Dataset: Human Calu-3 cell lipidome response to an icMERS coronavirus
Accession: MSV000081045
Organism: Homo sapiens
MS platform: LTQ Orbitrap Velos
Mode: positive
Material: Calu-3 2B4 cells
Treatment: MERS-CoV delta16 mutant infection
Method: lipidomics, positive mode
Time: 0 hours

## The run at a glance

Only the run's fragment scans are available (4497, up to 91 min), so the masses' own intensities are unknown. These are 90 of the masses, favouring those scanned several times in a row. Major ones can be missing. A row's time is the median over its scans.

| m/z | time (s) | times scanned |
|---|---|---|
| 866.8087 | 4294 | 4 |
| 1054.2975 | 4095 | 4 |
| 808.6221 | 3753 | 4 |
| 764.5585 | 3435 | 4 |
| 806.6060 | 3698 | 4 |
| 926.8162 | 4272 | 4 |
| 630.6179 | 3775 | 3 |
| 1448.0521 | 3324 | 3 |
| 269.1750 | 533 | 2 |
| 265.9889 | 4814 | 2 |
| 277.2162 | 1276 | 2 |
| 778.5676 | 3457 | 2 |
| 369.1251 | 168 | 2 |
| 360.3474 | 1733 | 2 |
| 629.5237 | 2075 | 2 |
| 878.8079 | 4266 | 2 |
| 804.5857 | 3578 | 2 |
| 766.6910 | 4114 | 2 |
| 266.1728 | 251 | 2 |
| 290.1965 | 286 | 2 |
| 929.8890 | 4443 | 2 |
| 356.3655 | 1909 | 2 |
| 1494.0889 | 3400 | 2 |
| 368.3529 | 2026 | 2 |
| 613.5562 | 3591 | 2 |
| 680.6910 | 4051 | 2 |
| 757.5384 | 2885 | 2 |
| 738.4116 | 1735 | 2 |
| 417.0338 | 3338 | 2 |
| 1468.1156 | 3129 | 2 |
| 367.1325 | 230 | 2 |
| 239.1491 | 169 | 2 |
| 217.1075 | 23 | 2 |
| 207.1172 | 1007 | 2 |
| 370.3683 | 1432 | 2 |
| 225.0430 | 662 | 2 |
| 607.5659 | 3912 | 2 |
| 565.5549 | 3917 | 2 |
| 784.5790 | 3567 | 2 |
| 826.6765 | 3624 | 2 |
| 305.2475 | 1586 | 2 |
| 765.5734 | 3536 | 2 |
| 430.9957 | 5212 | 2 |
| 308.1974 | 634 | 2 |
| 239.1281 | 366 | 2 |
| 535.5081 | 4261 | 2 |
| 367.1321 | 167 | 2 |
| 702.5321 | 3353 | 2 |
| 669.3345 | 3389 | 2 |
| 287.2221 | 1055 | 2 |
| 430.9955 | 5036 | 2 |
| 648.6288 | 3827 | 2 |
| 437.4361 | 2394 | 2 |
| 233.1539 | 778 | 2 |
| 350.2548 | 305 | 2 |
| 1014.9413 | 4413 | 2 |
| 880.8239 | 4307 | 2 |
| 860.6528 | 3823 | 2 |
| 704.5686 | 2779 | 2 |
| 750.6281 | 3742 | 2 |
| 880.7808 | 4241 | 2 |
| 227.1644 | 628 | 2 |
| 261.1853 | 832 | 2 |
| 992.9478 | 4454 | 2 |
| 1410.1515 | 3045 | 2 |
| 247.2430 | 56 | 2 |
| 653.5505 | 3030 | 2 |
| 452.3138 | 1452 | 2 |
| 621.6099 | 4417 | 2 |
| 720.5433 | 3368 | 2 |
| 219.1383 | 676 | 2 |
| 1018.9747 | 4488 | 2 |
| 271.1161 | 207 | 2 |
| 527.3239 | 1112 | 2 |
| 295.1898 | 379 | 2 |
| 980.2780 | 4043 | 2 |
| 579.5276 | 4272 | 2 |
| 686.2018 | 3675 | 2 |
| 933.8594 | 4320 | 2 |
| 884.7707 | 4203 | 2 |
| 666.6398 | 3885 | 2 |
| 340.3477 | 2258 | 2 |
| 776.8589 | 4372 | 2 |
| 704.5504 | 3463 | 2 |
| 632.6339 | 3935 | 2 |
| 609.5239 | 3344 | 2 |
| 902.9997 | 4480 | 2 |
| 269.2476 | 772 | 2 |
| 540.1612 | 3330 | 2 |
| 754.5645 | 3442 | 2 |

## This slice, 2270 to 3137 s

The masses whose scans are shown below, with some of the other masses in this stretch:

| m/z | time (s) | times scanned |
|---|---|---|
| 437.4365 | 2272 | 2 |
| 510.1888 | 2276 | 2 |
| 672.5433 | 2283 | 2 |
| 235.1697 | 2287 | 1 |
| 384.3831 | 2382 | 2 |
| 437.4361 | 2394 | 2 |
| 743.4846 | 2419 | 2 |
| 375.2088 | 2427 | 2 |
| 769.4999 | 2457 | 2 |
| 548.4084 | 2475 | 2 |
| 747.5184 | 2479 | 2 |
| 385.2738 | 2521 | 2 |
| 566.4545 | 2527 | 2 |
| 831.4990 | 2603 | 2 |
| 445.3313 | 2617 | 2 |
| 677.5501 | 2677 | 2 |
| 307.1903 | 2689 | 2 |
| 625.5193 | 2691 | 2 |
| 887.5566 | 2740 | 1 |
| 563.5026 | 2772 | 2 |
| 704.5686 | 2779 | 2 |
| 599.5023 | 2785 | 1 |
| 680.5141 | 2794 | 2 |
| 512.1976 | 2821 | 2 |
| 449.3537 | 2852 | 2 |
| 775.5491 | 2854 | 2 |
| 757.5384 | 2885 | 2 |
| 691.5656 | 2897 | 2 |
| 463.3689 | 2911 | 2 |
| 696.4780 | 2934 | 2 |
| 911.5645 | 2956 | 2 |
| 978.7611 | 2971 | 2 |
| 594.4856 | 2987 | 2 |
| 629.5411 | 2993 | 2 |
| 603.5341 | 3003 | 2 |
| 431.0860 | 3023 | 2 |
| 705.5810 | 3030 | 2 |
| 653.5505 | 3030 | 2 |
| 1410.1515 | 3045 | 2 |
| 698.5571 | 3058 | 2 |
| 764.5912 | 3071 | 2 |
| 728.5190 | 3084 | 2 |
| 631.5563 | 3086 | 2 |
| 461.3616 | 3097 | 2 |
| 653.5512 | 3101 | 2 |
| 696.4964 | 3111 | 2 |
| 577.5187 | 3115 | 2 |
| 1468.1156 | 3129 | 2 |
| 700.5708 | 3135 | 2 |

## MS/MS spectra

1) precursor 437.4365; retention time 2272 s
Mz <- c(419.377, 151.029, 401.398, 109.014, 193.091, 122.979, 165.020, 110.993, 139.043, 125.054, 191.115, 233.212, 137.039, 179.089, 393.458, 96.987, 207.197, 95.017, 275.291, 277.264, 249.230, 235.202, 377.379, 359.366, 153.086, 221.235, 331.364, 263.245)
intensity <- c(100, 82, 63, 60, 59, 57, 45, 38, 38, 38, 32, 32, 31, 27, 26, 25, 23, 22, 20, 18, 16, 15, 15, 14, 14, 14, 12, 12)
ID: Composition C29H57O2+; not identified further. A better scan would help confirm this. Much of the strong signal is not assigned to this ion.

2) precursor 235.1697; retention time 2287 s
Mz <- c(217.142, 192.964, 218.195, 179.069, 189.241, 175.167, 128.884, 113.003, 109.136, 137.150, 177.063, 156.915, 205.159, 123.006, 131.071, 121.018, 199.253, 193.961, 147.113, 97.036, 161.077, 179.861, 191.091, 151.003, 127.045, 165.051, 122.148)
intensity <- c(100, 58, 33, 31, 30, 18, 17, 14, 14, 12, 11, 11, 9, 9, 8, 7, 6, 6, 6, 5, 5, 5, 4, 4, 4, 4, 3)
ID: Formula: undetermined. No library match.

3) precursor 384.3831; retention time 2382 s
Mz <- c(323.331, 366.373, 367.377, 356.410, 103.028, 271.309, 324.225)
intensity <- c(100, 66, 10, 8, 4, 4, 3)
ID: Composition C24H50NO2+; not identified further.
Ranked candidates for C24H49NO2 [M+H]+:
- 0.13 NAE 22:0, CCCCCCCCCCCCCCCCCCCCCC(=O)NCCO
- 0.87 none of these
Fragment ions:
- 323.331 C22H43O+
- 366.373 C24H48NO+

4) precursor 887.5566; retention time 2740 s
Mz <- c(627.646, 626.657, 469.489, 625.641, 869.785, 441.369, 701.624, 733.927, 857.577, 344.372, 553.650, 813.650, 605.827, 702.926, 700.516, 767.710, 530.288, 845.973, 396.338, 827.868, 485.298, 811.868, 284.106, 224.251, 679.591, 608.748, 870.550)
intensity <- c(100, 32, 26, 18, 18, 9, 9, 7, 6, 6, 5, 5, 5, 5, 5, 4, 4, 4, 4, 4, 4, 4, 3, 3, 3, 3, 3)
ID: Tentative composition C47H82O13P+. The selected precursor is its M+2 isotope peak.

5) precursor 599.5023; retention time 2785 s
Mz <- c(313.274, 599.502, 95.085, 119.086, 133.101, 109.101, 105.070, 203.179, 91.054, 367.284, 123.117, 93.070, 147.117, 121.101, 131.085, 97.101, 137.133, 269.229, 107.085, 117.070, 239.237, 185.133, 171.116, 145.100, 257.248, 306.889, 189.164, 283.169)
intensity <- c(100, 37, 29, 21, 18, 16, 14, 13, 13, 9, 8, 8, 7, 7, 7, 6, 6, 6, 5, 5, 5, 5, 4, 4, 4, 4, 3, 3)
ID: Tentative composition C39H67O4+.
Fragment ions:
- 91.054 C7H7+
- 93.070 C7H9+
- 95.085 C7H11+
- 97.101 C7H13+
- 105.070 C8H9+
- 107.085 C8H11+
- 109.101 C8H13+
- 117.070 C9H9+
- 119.086 C9H11+
- 121.101 C9H13+
- 123.117 C9H15+
- 131.085 C10H11+
- 133.101 C10H13+
- 137.133 C10H17+
- 147.117 C11H15+
- 171.116 C13H15+
- 185.133 C14H17+
- 203.179 C15H23+
- 239.237 C16H31O+
- 313.274 C19H37O3+
- 367.284 C22H39O4+
- 599.502 C39H67O4+ precursor

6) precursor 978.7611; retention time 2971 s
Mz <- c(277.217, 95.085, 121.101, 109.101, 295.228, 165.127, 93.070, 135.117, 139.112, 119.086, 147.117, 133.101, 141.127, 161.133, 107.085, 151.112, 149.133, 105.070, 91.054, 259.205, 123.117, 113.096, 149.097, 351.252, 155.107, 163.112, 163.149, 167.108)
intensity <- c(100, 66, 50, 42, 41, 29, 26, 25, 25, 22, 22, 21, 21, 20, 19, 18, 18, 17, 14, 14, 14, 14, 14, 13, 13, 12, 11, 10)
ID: C57H104NO11+; most likely C57H100O11 as [M+NH4]+. No structure assigned. Likely class: Glycerolipids.
Fragment ions:
- 91.054 C7H7+
- 93.070 C7H9+
- 95.085 C7H11+
- 105.070 C8H9+
- 107.085 C8H11+
- 109.101 C8H13+
- 113.096 C7H13O+
- 119.086 C9H11+
- 121.101 C9H13+
- 123.117 C9H15+
- 133.101 C10H13+
- 135.117 C10H15+
- 139.112 C9H15O+
- 141.127 C9H17O+
- 147.117 C11H15+
- 149.097 C10H13O+
- 149.133 C11H17+
- 151.112 C10H15O+
- 155.107 C9H15O2+
- 161.133 C12H17+
- 163.112 C11H15O+
- 165.127 C11H17O+
- 167.108 C10H15O2+
- 277.217 C18H29O2+
- 295.228 C18H31O3+
- 351.252 C21H35O4+

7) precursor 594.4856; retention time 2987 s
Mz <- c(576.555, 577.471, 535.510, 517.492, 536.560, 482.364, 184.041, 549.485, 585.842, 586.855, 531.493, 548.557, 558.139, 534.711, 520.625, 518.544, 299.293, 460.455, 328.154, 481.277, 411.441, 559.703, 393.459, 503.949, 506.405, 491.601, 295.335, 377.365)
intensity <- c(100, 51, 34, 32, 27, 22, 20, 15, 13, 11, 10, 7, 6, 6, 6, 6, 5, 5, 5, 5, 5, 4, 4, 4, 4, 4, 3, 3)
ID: Composition C32H69NO6P+; not identified further. A better scan would help confirm this. Much of the strong signal is not assigned to this ion.

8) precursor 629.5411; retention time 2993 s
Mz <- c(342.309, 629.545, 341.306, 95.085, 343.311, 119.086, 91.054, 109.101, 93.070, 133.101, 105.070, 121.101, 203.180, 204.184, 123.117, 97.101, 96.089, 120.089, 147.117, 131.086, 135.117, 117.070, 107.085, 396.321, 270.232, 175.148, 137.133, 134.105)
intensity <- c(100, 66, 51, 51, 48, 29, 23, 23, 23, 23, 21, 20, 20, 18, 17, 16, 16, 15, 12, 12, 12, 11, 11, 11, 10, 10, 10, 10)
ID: Tentative composition C41H71O4+. The selected precursor is its M+2 isotope peak.

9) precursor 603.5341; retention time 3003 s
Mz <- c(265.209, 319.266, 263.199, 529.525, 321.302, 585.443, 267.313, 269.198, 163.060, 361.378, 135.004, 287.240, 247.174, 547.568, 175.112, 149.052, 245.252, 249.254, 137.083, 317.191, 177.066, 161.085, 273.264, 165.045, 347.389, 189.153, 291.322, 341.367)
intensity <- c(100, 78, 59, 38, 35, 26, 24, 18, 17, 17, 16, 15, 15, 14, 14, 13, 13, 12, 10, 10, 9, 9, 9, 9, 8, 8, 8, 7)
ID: Composition C39H71O4+; not identified further. A better scan would help confirm this.

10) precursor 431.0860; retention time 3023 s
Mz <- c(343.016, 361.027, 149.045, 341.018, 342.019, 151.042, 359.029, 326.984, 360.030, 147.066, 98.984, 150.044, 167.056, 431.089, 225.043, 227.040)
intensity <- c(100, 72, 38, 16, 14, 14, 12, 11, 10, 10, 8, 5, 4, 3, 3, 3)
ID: Likely metal adduct ion.

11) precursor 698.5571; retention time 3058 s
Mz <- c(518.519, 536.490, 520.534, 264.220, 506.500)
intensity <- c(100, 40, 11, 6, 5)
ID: Composition C40H76NO8+; not identified further. A better scan would help confirm this.

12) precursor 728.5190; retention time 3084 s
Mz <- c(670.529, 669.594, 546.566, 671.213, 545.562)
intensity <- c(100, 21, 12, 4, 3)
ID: C38H76NNaO8P+; most likely C38H76NO8P as [M+Na]+. No structure assigned. Likely class: Glycerophospholipids. A better scan would help confirm this.

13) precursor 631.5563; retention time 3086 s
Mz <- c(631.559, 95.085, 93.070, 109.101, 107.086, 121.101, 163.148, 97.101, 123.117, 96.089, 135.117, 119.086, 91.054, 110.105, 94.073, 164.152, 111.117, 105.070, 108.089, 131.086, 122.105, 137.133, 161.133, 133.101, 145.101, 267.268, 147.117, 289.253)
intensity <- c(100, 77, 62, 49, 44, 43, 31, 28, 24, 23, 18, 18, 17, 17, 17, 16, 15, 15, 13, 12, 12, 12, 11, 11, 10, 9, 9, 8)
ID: By mass alone: 163.148 C12H19+, 161.133 C12H17+, 147.117 C11H15+, 145.101 C11H13+, 137.133 C10H17+, 135.117 C10H15+, 133.101 C10H13+, 131.086 C10H11+, 123.117 C9H15+, 121.101 C9H13+, 119.086 C9H11+, 111.117 C8H15+, 109.101 C8H13+, 107.086 C8H11+, 105.070 C8H9+, 97.101 C7H13+, 95.085 C7H11+, 93.070 C7H9+, 91.054 C7H7+. Formula candidates: C43H71N2O+, score 0.19. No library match.

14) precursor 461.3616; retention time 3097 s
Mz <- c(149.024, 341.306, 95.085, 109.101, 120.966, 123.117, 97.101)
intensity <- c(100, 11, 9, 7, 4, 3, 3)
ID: C29H49O4+; most likely C29H48O4 as [M+H]+. No structure assigned. Likely class: Benzene and substituted derivatives.
Ranked candidates for C29H48O4 [M+H]+:
- 0.19 1-O-decyl 2-O-undecyl benzene-1,2-dicarboxylate, CCCCCCCCCCCOC(=O)c1ccccc1C(=O)OCCCCCCCCCC
- 0.07 2-henicosoxycarbonylbenzoic acid, CCCCCCCCCCCCCCCCCCCCCOC(=O)c1ccccc1C(=O)O
- 0.03 1-O-decyl 2-O-(9-methyldecyl) benzene-1,2-dicarboxylate, CCCCCCCCCCOC(=O)c1ccccc1C(=O)OCCCCCCCCC(C)C
- 0.71 none of these
Fragment ions:
- 95.085 C7H11+
- 109.101 C8H13+
- 149.024 C8H5O3+
- 341.306 C21H41O3+

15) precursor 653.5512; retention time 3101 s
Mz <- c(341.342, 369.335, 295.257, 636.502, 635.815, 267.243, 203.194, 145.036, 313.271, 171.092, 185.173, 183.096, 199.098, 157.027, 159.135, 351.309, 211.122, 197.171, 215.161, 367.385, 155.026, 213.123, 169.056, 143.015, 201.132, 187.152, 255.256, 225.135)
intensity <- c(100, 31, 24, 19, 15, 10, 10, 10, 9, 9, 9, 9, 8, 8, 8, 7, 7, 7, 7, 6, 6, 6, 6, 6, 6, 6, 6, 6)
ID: Composition C43H73O4+; not identified further. A better scan would help confirm this.

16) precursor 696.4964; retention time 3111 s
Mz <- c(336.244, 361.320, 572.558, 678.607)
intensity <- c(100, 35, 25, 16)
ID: A weak lead: PE 34:3, C39H72NO8P, [M+H-H2O]+.

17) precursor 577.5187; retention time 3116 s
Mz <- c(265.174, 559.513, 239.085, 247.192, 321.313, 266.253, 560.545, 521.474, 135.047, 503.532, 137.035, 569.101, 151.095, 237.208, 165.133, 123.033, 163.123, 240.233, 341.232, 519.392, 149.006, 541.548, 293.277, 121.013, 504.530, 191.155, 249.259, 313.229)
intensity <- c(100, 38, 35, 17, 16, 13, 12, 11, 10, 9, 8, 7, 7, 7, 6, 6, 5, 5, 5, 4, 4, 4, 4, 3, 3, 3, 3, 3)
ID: Composition C37H69O4+; not identified further. A better scan would help confirm this.

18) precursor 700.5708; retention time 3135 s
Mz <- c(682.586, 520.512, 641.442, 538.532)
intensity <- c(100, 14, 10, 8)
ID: Tentative composition C40H78NO8+. A better scan would help confirm this. Much of the strong signal is not assigned to this ion.

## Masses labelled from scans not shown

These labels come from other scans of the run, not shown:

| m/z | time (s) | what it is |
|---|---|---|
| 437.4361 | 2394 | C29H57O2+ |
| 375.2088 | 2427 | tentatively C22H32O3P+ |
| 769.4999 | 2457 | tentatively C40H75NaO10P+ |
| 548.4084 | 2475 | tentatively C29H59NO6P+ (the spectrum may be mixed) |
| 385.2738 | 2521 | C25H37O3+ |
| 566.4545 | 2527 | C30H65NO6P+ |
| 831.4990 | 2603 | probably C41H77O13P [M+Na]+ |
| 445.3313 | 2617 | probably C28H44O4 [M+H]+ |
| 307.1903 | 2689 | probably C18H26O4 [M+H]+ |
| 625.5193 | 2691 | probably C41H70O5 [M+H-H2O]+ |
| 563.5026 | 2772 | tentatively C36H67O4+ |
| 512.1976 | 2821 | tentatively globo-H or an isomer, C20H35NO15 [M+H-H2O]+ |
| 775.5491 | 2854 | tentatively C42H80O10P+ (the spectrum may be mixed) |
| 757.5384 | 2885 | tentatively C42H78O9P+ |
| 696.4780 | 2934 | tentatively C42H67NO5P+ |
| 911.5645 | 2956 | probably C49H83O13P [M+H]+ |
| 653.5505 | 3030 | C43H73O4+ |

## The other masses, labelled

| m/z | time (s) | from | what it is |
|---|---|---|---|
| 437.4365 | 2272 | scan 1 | probably C29H57O2+ (the spectrum may be mixed) |
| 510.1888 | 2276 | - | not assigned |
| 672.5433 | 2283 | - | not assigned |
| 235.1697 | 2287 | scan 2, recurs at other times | not assigned (perhaps background, or a peak's tail) |
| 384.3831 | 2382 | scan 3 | C24H50NO2+ |
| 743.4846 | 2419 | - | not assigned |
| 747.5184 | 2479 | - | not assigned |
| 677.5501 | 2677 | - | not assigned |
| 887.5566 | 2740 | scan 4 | perhaps an isotope peak of C47H82O13P+ |
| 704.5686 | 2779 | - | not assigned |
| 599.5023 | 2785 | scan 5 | tentatively C39H67O4+ |
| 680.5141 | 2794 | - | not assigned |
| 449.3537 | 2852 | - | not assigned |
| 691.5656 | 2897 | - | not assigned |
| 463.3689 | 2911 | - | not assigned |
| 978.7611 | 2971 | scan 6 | probably C57H100O11 [M+NH4]+ |
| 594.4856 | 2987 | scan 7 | probably C32H69NO6P+ (the spectrum may be mixed) |
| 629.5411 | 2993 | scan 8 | perhaps an isotope peak of C41H71O4+ |
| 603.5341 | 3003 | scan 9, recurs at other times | probably C39H71O4+ (perhaps background, or a peak's tail) |
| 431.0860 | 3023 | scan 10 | probably a metal adduct ion |
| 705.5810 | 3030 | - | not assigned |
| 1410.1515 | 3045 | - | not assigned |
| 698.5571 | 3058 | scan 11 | probably C40H76NO8+ |
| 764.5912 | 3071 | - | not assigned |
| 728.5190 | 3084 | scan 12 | probably C38H76NO8P [M+Na]+ |
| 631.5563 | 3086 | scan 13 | not assigned |
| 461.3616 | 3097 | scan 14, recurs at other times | probably C29H48O4 [M+H]+ (perhaps background, or a peak's tail) |
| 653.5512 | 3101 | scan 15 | probably C43H73O4+ |
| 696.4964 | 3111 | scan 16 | tentatively PE 34:3, C39H72NO8P [M+H-H2O]+ |
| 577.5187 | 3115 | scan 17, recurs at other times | probably C37H69O4+ (perhaps background, or a peak's tail) |
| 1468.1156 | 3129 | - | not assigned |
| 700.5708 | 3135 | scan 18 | tentatively C40H78NO8+ (the spectrum may be mixed) |